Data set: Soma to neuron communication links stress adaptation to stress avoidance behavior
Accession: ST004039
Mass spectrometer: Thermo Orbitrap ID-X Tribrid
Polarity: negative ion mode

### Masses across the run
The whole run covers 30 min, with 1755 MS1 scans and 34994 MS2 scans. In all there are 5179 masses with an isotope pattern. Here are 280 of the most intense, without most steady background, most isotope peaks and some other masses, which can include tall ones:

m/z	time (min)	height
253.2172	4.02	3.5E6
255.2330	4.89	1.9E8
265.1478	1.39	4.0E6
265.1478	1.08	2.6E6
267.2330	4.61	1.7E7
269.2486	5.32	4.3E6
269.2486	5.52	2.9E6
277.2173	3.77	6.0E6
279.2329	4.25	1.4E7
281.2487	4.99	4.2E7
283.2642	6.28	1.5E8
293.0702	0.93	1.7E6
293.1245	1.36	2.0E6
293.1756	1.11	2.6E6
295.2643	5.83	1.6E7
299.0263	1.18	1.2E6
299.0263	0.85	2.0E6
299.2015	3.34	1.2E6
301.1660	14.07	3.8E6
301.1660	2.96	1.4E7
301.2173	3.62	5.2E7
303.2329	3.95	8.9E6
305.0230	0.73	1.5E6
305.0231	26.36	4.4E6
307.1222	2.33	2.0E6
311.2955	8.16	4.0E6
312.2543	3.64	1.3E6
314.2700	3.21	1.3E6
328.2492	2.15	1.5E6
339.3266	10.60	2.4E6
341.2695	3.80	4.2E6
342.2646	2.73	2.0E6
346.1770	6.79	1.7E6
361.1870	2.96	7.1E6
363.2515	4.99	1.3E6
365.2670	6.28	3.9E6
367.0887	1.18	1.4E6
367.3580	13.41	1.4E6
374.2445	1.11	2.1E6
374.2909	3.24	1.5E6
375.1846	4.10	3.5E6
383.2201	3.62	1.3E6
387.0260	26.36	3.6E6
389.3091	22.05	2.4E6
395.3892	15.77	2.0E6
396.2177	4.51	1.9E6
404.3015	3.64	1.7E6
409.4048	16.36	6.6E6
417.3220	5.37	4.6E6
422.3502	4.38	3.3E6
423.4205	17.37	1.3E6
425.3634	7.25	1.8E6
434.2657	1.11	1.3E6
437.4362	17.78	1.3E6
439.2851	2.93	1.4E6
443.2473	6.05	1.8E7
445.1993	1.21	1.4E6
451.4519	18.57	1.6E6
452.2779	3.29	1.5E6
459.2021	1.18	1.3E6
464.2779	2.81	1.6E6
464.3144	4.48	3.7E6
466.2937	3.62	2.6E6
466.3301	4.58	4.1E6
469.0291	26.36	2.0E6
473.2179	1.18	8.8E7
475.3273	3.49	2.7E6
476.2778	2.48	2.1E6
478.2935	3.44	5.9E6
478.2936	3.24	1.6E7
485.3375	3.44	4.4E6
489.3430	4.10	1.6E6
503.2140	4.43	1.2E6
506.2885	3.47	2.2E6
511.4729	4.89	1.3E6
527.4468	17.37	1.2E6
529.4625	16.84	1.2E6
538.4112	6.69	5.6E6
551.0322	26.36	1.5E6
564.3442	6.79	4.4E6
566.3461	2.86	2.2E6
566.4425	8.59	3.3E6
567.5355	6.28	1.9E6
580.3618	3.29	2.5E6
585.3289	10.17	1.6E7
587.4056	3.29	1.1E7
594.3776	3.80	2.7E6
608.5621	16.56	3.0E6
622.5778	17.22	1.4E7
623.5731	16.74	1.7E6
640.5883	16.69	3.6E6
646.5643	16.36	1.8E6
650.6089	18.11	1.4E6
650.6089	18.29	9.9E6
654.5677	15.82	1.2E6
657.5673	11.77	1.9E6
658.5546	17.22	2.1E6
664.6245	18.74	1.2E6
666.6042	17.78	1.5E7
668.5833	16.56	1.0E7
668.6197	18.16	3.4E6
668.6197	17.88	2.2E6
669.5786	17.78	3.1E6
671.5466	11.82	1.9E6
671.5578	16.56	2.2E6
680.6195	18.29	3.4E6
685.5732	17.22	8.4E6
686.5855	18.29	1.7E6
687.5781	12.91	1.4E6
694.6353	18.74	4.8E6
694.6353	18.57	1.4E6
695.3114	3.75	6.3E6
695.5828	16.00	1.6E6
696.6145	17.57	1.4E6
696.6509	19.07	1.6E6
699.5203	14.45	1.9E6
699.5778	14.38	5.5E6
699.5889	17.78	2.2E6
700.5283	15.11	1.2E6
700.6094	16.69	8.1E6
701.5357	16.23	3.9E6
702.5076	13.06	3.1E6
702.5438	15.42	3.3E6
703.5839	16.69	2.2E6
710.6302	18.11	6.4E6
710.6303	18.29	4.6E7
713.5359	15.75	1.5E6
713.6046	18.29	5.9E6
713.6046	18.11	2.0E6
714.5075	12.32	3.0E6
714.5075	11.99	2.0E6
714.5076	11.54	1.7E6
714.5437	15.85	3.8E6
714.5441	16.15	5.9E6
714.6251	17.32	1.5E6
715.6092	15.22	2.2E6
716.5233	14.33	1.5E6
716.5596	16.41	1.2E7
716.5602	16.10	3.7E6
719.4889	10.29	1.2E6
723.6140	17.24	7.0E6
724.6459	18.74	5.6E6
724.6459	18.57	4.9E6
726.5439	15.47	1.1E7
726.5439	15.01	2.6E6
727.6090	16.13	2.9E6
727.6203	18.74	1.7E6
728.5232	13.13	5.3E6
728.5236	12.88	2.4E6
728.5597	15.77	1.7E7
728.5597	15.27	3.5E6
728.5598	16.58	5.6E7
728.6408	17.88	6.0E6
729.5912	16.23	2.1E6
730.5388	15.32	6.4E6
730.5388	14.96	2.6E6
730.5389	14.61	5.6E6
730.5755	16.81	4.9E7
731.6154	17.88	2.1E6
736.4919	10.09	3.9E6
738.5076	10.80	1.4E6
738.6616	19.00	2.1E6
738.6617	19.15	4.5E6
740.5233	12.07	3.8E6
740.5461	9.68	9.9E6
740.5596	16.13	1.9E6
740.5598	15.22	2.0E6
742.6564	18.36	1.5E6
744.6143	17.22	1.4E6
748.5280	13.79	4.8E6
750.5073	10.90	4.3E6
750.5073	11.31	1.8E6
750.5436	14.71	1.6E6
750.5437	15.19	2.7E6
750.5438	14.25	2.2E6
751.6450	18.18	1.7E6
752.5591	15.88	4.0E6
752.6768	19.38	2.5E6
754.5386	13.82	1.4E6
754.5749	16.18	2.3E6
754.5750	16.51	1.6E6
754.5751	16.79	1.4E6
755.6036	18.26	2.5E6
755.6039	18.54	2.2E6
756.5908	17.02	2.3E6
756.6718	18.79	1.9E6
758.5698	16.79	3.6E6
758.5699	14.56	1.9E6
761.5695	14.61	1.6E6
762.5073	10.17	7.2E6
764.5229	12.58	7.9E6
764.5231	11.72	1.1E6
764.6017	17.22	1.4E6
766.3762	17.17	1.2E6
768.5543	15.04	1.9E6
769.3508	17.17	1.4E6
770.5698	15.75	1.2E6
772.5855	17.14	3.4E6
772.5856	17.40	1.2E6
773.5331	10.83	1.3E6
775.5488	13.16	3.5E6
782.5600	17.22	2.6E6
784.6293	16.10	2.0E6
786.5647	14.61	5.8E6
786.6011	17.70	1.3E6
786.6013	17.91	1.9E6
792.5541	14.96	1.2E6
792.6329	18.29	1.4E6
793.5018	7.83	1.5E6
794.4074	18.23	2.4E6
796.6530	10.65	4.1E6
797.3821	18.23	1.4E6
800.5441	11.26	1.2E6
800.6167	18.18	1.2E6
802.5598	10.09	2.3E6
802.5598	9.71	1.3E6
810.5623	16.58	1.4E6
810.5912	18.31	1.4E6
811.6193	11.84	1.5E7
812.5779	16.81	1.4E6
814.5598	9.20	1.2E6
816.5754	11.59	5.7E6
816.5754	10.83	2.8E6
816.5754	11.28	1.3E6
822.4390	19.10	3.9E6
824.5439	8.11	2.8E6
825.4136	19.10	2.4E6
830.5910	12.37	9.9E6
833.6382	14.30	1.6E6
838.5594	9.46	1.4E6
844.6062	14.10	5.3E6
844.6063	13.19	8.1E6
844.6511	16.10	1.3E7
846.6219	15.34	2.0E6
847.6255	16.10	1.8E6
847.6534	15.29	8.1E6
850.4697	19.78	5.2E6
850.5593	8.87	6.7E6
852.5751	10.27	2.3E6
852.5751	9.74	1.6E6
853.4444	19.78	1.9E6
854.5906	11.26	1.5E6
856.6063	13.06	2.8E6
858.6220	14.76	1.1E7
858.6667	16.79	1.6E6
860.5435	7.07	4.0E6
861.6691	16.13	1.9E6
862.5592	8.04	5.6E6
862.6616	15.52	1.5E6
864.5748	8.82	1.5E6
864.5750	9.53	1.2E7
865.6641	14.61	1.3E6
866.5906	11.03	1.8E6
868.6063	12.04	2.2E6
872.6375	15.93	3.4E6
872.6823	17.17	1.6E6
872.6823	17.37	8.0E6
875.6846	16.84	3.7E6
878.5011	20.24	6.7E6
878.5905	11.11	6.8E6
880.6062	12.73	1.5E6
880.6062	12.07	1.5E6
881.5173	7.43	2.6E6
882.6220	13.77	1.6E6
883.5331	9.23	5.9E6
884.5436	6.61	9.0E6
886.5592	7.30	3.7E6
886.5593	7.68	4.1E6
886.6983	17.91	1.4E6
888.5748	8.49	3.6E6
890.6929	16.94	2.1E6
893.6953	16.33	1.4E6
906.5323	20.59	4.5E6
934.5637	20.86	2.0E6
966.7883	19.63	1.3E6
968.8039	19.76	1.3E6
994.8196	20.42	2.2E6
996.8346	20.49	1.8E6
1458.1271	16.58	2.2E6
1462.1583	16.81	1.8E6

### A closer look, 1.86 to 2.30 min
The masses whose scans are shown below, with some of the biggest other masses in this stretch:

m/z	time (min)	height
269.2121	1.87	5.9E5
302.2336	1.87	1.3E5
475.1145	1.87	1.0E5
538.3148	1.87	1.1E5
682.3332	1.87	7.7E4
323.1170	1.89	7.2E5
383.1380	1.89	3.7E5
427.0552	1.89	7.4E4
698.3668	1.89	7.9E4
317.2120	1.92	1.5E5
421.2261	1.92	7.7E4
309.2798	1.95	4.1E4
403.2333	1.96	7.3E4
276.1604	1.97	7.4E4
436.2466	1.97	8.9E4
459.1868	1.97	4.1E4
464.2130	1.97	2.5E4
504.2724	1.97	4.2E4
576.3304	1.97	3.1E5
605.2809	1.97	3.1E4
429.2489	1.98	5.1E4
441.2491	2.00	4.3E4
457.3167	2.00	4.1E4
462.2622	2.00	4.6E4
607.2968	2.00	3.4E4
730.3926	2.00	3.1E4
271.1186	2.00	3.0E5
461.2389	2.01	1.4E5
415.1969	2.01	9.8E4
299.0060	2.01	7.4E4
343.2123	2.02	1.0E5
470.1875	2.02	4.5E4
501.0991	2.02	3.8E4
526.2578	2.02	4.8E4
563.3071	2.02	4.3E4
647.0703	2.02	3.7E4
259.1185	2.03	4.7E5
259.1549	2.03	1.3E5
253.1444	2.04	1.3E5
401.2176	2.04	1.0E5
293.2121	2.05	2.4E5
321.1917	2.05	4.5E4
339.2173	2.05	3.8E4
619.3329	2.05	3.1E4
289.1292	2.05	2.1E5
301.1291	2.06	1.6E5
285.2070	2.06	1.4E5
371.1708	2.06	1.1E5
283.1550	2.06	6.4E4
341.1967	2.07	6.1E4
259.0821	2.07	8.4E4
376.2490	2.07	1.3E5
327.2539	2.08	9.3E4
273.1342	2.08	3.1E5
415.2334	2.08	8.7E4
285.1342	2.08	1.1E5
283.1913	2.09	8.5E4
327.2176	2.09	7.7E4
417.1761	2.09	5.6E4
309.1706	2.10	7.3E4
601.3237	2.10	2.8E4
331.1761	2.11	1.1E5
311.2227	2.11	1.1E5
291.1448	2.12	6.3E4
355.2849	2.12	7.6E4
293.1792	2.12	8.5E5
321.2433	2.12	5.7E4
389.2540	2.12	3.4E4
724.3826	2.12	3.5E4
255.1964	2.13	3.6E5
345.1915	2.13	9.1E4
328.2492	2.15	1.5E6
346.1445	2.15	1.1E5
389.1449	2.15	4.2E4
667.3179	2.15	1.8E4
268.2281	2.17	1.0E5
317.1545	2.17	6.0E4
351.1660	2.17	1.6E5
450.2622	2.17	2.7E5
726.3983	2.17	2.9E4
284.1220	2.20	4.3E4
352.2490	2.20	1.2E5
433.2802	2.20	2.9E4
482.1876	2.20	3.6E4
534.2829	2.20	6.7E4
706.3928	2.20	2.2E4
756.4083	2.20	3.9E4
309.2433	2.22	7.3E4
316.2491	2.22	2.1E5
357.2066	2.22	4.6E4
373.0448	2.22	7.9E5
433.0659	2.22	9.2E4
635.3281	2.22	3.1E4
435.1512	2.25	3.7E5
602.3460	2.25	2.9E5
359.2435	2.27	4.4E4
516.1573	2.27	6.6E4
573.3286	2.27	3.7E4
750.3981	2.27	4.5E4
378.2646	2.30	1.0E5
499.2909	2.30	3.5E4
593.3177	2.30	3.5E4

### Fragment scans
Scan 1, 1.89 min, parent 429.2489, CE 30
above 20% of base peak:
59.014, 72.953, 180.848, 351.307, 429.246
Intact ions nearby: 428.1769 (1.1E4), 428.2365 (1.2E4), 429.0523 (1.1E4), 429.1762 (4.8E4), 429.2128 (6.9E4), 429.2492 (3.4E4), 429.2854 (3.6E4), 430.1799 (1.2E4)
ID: Tentative composition C22H37O8-. (p = 0.72) The spectrum may be mixed.
Assigned peaks:
- 59.014 C2H3O2-
- 429.246 C22H37O8- precursor

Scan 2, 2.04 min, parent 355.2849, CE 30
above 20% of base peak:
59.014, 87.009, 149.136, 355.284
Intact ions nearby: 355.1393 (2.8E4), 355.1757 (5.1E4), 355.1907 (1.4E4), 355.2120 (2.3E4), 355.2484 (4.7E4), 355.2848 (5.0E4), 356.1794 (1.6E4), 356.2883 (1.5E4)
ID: The ion is C21H39O4-. (p = 0.94).
Assigned peaks:
- 59.014 C2H3O2-
- 87.009 C3H3O3-
- 355.284 C21H39O4- precursor

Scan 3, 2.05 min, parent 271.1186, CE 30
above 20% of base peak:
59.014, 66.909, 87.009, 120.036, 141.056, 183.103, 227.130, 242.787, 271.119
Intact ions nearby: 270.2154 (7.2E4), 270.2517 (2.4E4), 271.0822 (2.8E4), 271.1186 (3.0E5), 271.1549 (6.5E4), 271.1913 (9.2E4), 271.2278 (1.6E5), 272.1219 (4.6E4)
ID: The ion is C13H19O6-. (p = 0.99).
Assigned peaks:
- 59.014 C2H3O2-
- 87.009 C3H3O3- loss of C10H16O3
- 141.056 C7H9O3- loss of C6H10O3
- 183.103 C10H15O3- loss of C3H4O3
- 227.130 C12H19O4- loss of CO2
- 271.119 C13H19O6- precursor

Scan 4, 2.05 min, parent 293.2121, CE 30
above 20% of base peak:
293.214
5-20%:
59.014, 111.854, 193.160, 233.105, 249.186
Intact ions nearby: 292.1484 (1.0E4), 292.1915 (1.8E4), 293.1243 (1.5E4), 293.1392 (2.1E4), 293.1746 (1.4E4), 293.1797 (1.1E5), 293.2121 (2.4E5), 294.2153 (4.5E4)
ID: The ion is C18H29O3-. (p = 0.99).
Assigned peaks:
- 59.014 C2H3O2-
- 193.160 C13H21O- loss of C5H8O2
- 249.186 C16H25O2- loss of C2H4O
- 293.214 C18H29O3- precursor
Structure candidates for C18H30O3 [M-H]-, most likely first:
- COCC1(C)CCCC2(C)C1CCC13CCC(O)CC12O3 (0.05)
- CCCCC1OCC2(COC(C)=O)C(C)C=C(C)C1C2C (0.04)
- COC(=O)C=CC1C(C)(O)CCC2C(C)(C)CCCC21C (0.04)
- other (0.87)

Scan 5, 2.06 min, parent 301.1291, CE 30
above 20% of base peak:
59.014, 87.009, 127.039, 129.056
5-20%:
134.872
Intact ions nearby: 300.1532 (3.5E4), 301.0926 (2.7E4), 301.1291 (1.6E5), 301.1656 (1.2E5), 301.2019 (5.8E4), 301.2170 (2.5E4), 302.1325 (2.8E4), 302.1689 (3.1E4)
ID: The ion is C14H21O7-. (p = 0.98).
Assigned peaks:
- 59.014 C2H3O2-
- 87.009 C3H3O3-
- 127.039 C6H7O3- loss of C8H14O4
- 129.056 C6H9O3- loss of C8H12O4

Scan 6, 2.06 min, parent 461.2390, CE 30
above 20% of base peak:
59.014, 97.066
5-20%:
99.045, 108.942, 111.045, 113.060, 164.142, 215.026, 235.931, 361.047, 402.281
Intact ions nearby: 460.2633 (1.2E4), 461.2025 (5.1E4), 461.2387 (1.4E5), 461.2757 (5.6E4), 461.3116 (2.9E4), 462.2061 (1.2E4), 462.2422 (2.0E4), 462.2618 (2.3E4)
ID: The ion is C22H37O10-. (p = 0.96).
Assigned peaks:
- 59.014 C2H3O2-
- 97.066 C6H9O-
- 99.045 C5H7O2-
- 111.045 C6H7O2-
- 113.060 C6H9O2-

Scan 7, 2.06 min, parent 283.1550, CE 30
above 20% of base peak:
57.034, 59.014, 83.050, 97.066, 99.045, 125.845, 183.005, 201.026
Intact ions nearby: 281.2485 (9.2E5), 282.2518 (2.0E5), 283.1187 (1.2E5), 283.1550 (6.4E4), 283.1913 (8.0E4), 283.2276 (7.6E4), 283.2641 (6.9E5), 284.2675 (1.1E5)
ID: The ion is C15H23O5-. (p = 0.99).
Assigned peaks:
- 57.034 C3H5O-
- 59.014 C2H3O2-
- 83.050 C5H7O-
- 97.066 C6H9O- loss of C9H14O4
- 99.045 C5H7O2- loss of C10H16O3

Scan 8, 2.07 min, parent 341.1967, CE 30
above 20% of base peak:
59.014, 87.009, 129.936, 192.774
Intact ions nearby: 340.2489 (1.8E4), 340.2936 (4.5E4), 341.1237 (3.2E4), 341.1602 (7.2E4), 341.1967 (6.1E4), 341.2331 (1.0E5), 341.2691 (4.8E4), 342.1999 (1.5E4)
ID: The ion is C18H29O6-. (p = 0.93).
Assigned peaks:
- 59.014 C2H3O2-
- 87.009 C3H3O3-

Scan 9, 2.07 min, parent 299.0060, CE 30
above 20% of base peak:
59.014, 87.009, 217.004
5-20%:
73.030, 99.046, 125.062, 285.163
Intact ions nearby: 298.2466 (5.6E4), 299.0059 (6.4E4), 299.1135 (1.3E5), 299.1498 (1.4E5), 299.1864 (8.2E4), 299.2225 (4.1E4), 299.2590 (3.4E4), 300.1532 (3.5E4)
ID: No annotation. The spectrum may be mixed.

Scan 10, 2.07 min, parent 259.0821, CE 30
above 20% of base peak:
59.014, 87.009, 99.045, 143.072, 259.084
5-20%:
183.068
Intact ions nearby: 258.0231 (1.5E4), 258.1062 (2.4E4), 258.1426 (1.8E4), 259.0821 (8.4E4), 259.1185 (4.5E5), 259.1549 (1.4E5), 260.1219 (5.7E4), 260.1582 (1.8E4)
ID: The ion is C11H15O7-. (p = 0.98).
Assigned peaks:
- 59.014 C2H3O2-
- 87.009 C3H3O3- loss of C8H12O4
- 99.045 C5H7O2- loss of C6H8O5
- 143.072 C7H11O3- loss of C4H4O4
- 259.084 C11H15O7- precursor

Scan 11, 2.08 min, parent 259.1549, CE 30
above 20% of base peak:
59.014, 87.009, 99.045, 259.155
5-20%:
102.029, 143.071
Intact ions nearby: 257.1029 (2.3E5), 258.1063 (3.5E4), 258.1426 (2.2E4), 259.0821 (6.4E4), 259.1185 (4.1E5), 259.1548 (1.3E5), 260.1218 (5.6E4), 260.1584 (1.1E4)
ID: The ion is C13H23O5-. (p = 1.00).
Assigned peaks:
- 59.014 C2H3O2-
- 87.009 C3H3O3- loss of C10H20O2
- 99.045 C5H7O2- loss of C8H16O3
- 143.071 C7H11O3- loss of C6H12O2
- 259.155 C13H23O5- precursor

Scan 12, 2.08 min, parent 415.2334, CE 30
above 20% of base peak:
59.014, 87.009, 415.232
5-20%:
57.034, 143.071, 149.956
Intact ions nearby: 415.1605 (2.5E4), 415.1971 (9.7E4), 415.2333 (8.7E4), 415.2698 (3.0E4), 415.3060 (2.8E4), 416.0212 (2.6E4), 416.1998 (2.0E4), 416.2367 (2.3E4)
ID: The ion is C21H35O8-. (p = 0.98).
Assigned peaks:
- 57.034 C3H5O-
- 59.014 C2H3O2-
- 87.009 C3H3O3-
- 143.071 C7H11O3-
- 415.232 C21H35O8- precursor

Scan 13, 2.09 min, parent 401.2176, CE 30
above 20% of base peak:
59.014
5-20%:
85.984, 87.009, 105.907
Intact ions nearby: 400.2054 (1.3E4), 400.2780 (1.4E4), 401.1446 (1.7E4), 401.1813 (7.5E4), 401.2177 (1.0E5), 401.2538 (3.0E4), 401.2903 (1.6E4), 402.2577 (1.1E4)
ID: The ion is C20H33O8-. (p = 0.96).
Assigned peaks:
- 59.014 C2H3O2-
- 87.009 C3H3O3-

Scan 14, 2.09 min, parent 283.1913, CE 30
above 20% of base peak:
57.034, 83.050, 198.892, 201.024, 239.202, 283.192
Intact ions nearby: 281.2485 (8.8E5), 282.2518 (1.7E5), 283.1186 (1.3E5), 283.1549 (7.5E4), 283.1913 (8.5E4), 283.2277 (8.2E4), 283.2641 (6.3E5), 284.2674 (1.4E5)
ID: The ion is C16H27O4-. (p = 0.98).
Assigned peaks:
- 57.034 C3H5O-
- 83.050 C5H7O-
- 239.202 C15H27O2- loss of CO2
- 283.192 C16H27O4- precursor
Structure candidates for C16H28O4 [M-H]-, most likely first:
- Koninginin A, CCCCCCC1OC23OC1CCC2C(O)CCC3O (0.28)
- Koninginin C, CCCCCCC1OC23OC1CCC2CC(O)CC3O (0.04)
- other (0.68)

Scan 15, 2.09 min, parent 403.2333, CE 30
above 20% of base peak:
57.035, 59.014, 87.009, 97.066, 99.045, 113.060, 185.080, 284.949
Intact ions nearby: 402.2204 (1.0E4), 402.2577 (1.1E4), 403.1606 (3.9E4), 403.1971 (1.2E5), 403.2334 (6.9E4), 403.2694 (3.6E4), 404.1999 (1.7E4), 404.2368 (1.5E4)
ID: The ion is C20H35O8-. (p = 0.98).
Assigned peaks:
- 57.035 C3H5O-
- 59.014 C2H3O2-
- 87.009 C3H3O3-
- 97.066 C6H9O-
- 99.045 C5H7O2-
- 113.060 C6H9O2-

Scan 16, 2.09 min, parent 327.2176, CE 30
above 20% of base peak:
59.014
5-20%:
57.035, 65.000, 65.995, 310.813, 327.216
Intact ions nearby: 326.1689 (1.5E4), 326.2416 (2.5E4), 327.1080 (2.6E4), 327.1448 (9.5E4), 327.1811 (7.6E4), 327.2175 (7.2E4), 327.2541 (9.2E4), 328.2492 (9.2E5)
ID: The ion is C18H31O5-. (p = 0.90).
Assigned peaks:
- 57.035 C3H5O-
- 59.014 C2H3O2-
- 327.216 C18H31O5- precursor

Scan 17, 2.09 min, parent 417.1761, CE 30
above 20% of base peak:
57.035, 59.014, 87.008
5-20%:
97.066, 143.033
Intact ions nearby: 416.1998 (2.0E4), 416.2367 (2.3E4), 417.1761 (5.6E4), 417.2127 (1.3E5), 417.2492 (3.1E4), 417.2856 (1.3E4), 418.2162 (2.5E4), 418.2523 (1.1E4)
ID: The ion is C19H29O10-. (p = 0.99).
Assigned peaks:
- 57.035 C3H5O-
- 59.014 C2H3O2-
- 87.008 C3H3O3-
- 97.066 C6H9O-

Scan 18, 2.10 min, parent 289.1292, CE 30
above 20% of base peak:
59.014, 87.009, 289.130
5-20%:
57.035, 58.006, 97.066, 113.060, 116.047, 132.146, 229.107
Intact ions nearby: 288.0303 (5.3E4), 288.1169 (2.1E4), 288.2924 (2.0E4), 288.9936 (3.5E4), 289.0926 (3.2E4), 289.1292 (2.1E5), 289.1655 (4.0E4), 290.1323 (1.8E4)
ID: Tentative composition C13H21O7-. (p = 0.80).
Assigned peaks:
- 57.035 C3H5O-
- 59.014 C2H3O2-
- 87.009 C3H3O3-
- 97.066 C6H9O- loss of C7H12O6
- 113.060 C6H9O2- loss of C7H12O5
- 289.130 C13H21O7- precursor

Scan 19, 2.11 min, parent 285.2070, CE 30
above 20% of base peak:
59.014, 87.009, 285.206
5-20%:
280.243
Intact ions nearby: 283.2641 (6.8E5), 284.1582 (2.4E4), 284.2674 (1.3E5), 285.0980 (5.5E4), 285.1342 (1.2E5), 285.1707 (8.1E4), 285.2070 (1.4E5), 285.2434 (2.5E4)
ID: The ion is C16H29O4-. (p = 0.97).
Assigned peaks:
- 59.014 C2H3O2-
- 87.009 C3H3O3- loss of C13H26O
- 285.206 C16H29O4- precursor

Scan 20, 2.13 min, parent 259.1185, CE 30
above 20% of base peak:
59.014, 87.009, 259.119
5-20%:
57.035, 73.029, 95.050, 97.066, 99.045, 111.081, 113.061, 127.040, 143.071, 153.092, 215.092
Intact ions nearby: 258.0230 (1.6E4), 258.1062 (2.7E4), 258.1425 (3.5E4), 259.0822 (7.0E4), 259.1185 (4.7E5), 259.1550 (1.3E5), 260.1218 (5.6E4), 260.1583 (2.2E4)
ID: The ion is C12H19O6-. (p = 1.00).
Assigned peaks:
- 57.035 C3H5O-
- 59.014 C2H3O2-
- 73.029 C3H5O2- loss of C9H14O4
- 87.009 C3H3O3- loss of C9H16O3
- 95.050 C6H7O- loss of C6H12O5
- 97.066 C6H9O- loss of C6H10O5
- 99.045 C5H7O2- loss of C7H12O4
- 111.081 C7H11O- loss of C5H8O5
- 113.061 C6H9O2- loss of C6H10O4
- 127.040 C6H7O3- loss of C6H12O3
- 143.071 C7H11O3- loss of C5H8O3
- 153.092 C9H13O2- loss of C3H6O4
- 215.092 C10H15O5- loss of C2H4O
- 259.119 C12H19O6- precursor

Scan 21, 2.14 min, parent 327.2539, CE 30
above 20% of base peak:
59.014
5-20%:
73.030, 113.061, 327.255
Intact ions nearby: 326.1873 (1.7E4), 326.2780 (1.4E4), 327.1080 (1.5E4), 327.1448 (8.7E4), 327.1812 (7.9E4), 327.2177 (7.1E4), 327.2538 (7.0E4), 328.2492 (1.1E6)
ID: The ion is C19H35O4-. (p = 0.99).
Assigned peaks:
- 59.014 C2H3O2-
- 73.030 C3H5O2-
- 113.061 C6H9O2-
- 327.255 C19H35O4- precursor

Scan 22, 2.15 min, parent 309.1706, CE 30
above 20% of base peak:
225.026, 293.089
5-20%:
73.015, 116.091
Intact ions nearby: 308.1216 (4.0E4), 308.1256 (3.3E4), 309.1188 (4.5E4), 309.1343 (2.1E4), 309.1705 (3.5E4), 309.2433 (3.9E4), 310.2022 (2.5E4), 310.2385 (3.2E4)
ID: Tentative composition C17H25O5-. This ion alone may not settle the call. Some main peaks are unassigned, so the spectrum may be mixed. The spectrum may be mixed.

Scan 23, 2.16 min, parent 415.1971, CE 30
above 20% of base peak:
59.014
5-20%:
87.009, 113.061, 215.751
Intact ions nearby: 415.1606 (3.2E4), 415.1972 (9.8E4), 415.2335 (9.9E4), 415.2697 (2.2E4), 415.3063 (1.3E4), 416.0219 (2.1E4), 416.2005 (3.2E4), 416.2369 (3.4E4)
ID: The ion is C20H31O9-. (p = 0.98).
Assigned peaks:
- 59.014 C2H3O2-
- 87.009 C3H3O3-
- 113.061 C6H9O2-

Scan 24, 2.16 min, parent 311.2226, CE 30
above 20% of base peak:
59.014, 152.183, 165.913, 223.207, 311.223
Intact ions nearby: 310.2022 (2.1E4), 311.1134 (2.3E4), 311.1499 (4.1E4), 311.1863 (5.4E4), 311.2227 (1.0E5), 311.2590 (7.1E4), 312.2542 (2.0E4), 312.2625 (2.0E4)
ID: The ion is C18H31O4-. (p = 0.97).
Assigned peaks:
- 59.014 C2H3O2-
- 223.207 C15H27O- loss of C3H4O3
- 311.223 C18H31O4- precursor

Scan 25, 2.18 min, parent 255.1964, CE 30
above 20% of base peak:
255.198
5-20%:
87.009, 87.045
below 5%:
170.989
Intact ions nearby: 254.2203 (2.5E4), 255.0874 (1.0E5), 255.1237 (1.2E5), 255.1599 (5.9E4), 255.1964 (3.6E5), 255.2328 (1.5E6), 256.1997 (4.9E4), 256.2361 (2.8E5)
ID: The ion is C15H27O3-. (p = 0.98).
Assigned peaks:
- 87.009 C3H3O3- loss of C12H24
- 87.045 C4H7O2- loss of C11H20O
- 255.198 C15H27O3- precursor

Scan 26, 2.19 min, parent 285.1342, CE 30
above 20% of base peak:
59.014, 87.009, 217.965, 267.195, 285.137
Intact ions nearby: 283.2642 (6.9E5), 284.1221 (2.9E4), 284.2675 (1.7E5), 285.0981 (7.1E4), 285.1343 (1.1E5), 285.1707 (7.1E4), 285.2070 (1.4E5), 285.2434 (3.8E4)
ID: The ion is C14H21O6-. (p = 0.91).
Assigned peaks:
- 59.014 C2H3O2-
- 87.009 C3H3O3- loss of C11H18O3
- 285.137 C14H21O6- precursor

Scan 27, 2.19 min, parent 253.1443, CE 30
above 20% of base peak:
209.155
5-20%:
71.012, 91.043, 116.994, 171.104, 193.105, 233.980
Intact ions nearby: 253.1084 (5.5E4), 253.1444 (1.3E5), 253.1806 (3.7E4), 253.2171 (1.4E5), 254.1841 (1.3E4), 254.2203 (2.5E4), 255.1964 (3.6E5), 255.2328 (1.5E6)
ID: C14H21O4-; most likely C14H22O4 as [M-H]-. No structure assigned. (p = 0.95).
Assigned peaks:
- 209.155 C13H21O2- loss of CO2
Structure candidates for C14H22O4 [M-H]-, most likely first:
- C=C1C(=O)OC(CCCCCCCC)C1C(=O)O (0.45)
- 4-methyl-2-octyl-5-oxo-2H-furan-3-carboxylic acid, CCCCCCCCC1OC(=O)C(C)=C1C(=O)O (0.04)
- other (0.51)

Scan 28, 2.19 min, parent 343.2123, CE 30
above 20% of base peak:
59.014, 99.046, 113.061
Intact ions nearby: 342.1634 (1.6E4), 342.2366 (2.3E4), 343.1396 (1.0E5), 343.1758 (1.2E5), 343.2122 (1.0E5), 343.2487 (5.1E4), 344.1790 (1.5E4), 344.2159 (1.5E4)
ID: The ion is C18H31O6-. (p = 0.97).
Assigned peaks:
- 59.014 C2H3O2-
- 99.046 C5H7O2-
- 113.061 C6H9O2-

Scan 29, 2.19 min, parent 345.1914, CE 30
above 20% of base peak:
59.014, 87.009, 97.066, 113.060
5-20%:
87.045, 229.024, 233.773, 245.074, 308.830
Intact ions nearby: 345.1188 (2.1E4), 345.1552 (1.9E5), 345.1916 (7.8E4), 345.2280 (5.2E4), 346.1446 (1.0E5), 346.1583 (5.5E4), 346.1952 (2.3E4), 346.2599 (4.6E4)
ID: The ion is C17H29O7-. (p = 0.97).
Assigned peaks:
- 59.014 C2H3O2-
- 87.009 C3H3O3-
- 87.045 C4H7O2-
- 97.066 C6H9O-
- 113.060 C6H9O2-

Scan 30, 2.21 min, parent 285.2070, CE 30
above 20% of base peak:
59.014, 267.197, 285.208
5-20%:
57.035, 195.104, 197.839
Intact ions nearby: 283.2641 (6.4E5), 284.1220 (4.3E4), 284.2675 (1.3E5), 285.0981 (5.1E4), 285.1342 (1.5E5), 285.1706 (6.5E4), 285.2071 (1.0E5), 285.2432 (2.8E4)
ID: The ion is C16H29O4-. (p = 0.99).
Assigned peaks:
- 57.035 C3H5O-
- 59.014 C2H3O2-
- 267.197 C16H27O3- loss of H2O
- 285.208 C16H29O4- precursor

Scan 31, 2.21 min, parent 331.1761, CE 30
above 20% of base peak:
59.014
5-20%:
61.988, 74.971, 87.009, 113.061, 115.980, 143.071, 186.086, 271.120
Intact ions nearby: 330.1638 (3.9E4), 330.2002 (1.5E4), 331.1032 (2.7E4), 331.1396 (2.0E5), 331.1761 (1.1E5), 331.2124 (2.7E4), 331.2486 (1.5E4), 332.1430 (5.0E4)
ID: The ion is C16H27O7-. (p = 0.98).
Assigned peaks:
- 59.014 C2H3O2-
- 87.009 C3H3O3-
- 113.061 C6H9O2-
- 143.071 C7H11O3- loss of C9H16O4

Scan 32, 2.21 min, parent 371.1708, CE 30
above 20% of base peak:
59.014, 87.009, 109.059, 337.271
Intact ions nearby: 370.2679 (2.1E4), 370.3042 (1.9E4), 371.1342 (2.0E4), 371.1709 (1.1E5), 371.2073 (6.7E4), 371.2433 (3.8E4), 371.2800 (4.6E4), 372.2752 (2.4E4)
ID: The ion is C18H27O8-. (p = 0.90).
Assigned peaks:
- 59.014 C2H3O2-
- 87.009 C3H3O3-

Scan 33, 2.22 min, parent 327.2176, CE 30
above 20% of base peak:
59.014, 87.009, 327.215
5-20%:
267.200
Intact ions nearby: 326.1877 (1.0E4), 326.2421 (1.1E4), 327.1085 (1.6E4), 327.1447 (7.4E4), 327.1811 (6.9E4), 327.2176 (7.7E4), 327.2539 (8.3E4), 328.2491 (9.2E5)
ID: The ion is C18H31O5-. (p = 0.99).
Assigned peaks:
- 59.014 C2H3O2-
- 87.009 C3H3O3-
- 327.215 C18H31O5- precursor

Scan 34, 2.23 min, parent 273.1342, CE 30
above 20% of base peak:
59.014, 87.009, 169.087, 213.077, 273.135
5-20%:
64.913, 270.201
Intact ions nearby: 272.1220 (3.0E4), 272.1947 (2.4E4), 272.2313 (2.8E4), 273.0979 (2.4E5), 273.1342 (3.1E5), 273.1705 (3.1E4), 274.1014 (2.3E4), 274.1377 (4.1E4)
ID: The ion is C13H21O6-. (p = 1.00).
Assigned peaks:
- 59.014 C2H3O2-
- 87.009 C3H3O3- loss of C10H18O3
- 169.087 C9H13O3- loss of C4H8O3
- 213.077 C10H13O5- loss of C3H8O
- 273.135 C13H21O6- precursor

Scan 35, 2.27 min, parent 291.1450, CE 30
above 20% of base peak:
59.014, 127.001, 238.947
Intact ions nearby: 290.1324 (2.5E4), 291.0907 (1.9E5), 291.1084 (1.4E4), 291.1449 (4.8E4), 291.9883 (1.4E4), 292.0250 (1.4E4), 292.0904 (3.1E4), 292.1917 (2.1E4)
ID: The ion is C13H23O7-. This ion alone may not settle the call. (p = 0.93).
Assigned peaks:
- 59.014 C2H3O2-

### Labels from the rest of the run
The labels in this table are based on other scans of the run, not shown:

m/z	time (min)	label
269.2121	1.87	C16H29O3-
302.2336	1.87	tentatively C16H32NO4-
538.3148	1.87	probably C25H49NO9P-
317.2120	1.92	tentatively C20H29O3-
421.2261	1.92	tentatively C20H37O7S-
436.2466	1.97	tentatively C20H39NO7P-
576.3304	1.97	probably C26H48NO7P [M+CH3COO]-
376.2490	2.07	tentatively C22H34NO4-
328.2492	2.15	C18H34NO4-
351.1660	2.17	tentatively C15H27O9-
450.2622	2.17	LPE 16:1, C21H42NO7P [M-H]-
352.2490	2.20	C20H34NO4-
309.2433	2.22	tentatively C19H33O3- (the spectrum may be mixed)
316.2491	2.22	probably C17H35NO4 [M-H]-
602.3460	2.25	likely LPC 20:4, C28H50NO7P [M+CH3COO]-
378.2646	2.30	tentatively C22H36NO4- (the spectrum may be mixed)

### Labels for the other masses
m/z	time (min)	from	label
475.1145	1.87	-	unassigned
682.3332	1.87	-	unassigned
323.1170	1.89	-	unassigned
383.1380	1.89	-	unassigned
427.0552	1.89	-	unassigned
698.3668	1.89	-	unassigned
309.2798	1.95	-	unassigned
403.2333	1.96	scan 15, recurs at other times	C20H35O8- (perhaps background, or a peak's tail)
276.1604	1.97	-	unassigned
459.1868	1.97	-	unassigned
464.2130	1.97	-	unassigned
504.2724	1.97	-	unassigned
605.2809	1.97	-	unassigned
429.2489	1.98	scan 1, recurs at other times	tentatively C22H37O8- (the spectrum may be mixed) (perhaps background, or a peak's tail)
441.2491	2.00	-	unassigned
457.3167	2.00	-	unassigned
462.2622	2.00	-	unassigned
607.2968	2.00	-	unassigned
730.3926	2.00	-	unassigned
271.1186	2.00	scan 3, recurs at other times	C13H19O6- (perhaps background, or a peak's tail)
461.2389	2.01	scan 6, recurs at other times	C22H37O10- (perhaps background, or a peak's tail)
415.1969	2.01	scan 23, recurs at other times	C20H31O9- (perhaps background, or a peak's tail)
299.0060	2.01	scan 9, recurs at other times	unassigned (perhaps background, or a peak's tail)
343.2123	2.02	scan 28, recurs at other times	C18H31O6- (perhaps background, or a peak's tail)
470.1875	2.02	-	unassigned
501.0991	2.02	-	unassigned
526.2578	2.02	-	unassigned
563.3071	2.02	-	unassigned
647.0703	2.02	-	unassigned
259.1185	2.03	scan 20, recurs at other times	C12H19O6- (perhaps background, or a peak's tail)
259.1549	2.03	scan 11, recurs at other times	C13H23O5- (perhaps background, or a peak's tail)
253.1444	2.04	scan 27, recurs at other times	probably C14H22O4 [M-H]- (perhaps background, or a peak's tail)
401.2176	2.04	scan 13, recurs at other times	C20H33O8- (perhaps background, or a peak's tail)
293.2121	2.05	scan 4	C18H29O3-
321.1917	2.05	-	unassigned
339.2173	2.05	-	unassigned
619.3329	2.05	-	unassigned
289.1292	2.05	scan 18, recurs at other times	tentatively C13H21O7- (perhaps background, or a peak's tail)
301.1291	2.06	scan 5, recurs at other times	C14H21O7- (perhaps background, or a peak's tail)
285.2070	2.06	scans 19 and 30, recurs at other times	C16H29O4- (perhaps background, or a peak's tail)
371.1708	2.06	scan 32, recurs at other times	C18H27O8- (perhaps background, or a peak's tail)
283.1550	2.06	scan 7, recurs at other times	C15H23O5- (perhaps background, or a peak's tail)
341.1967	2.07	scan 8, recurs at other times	C18H29O6- (perhaps background, or a peak's tail)
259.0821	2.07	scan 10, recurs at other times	C11H15O7- (perhaps background, or a peak's tail)
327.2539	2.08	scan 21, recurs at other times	C19H35O4- (perhaps background, or a peak's tail)
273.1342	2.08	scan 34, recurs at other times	C13H21O6- (perhaps background, or a peak's tail)
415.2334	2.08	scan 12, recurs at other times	C21H35O8- (perhaps background, or a peak's tail)
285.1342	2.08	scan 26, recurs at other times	C14H21O6- (perhaps background, or a peak's tail)
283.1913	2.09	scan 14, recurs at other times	C16H27O4- (perhaps background, or a peak's tail)
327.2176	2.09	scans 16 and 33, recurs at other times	C18H31O5- (perhaps background, or a peak's tail)
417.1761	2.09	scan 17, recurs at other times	C19H29O10- (perhaps background, or a peak's tail)
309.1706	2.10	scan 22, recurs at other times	tentatively C17H25O5- (the spectrum may be mixed) (perhaps background, or a peak's tail)
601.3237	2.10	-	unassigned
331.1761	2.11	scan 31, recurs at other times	C16H27O7- (perhaps background, or a peak's tail)
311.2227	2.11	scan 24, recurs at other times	C18H31O4- (perhaps background, or a peak's tail)
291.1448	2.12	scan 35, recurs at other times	probably C13H23O7- (perhaps background, or a peak's tail)
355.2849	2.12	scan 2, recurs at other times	C21H39O4- (perhaps background, or a peak's tail)
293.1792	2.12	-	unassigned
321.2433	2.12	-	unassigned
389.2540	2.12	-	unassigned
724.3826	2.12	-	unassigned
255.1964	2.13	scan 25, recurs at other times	C15H27O3- (perhaps background, or a peak's tail)
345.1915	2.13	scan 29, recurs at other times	C17H29O7- (perhaps background, or a peak's tail)
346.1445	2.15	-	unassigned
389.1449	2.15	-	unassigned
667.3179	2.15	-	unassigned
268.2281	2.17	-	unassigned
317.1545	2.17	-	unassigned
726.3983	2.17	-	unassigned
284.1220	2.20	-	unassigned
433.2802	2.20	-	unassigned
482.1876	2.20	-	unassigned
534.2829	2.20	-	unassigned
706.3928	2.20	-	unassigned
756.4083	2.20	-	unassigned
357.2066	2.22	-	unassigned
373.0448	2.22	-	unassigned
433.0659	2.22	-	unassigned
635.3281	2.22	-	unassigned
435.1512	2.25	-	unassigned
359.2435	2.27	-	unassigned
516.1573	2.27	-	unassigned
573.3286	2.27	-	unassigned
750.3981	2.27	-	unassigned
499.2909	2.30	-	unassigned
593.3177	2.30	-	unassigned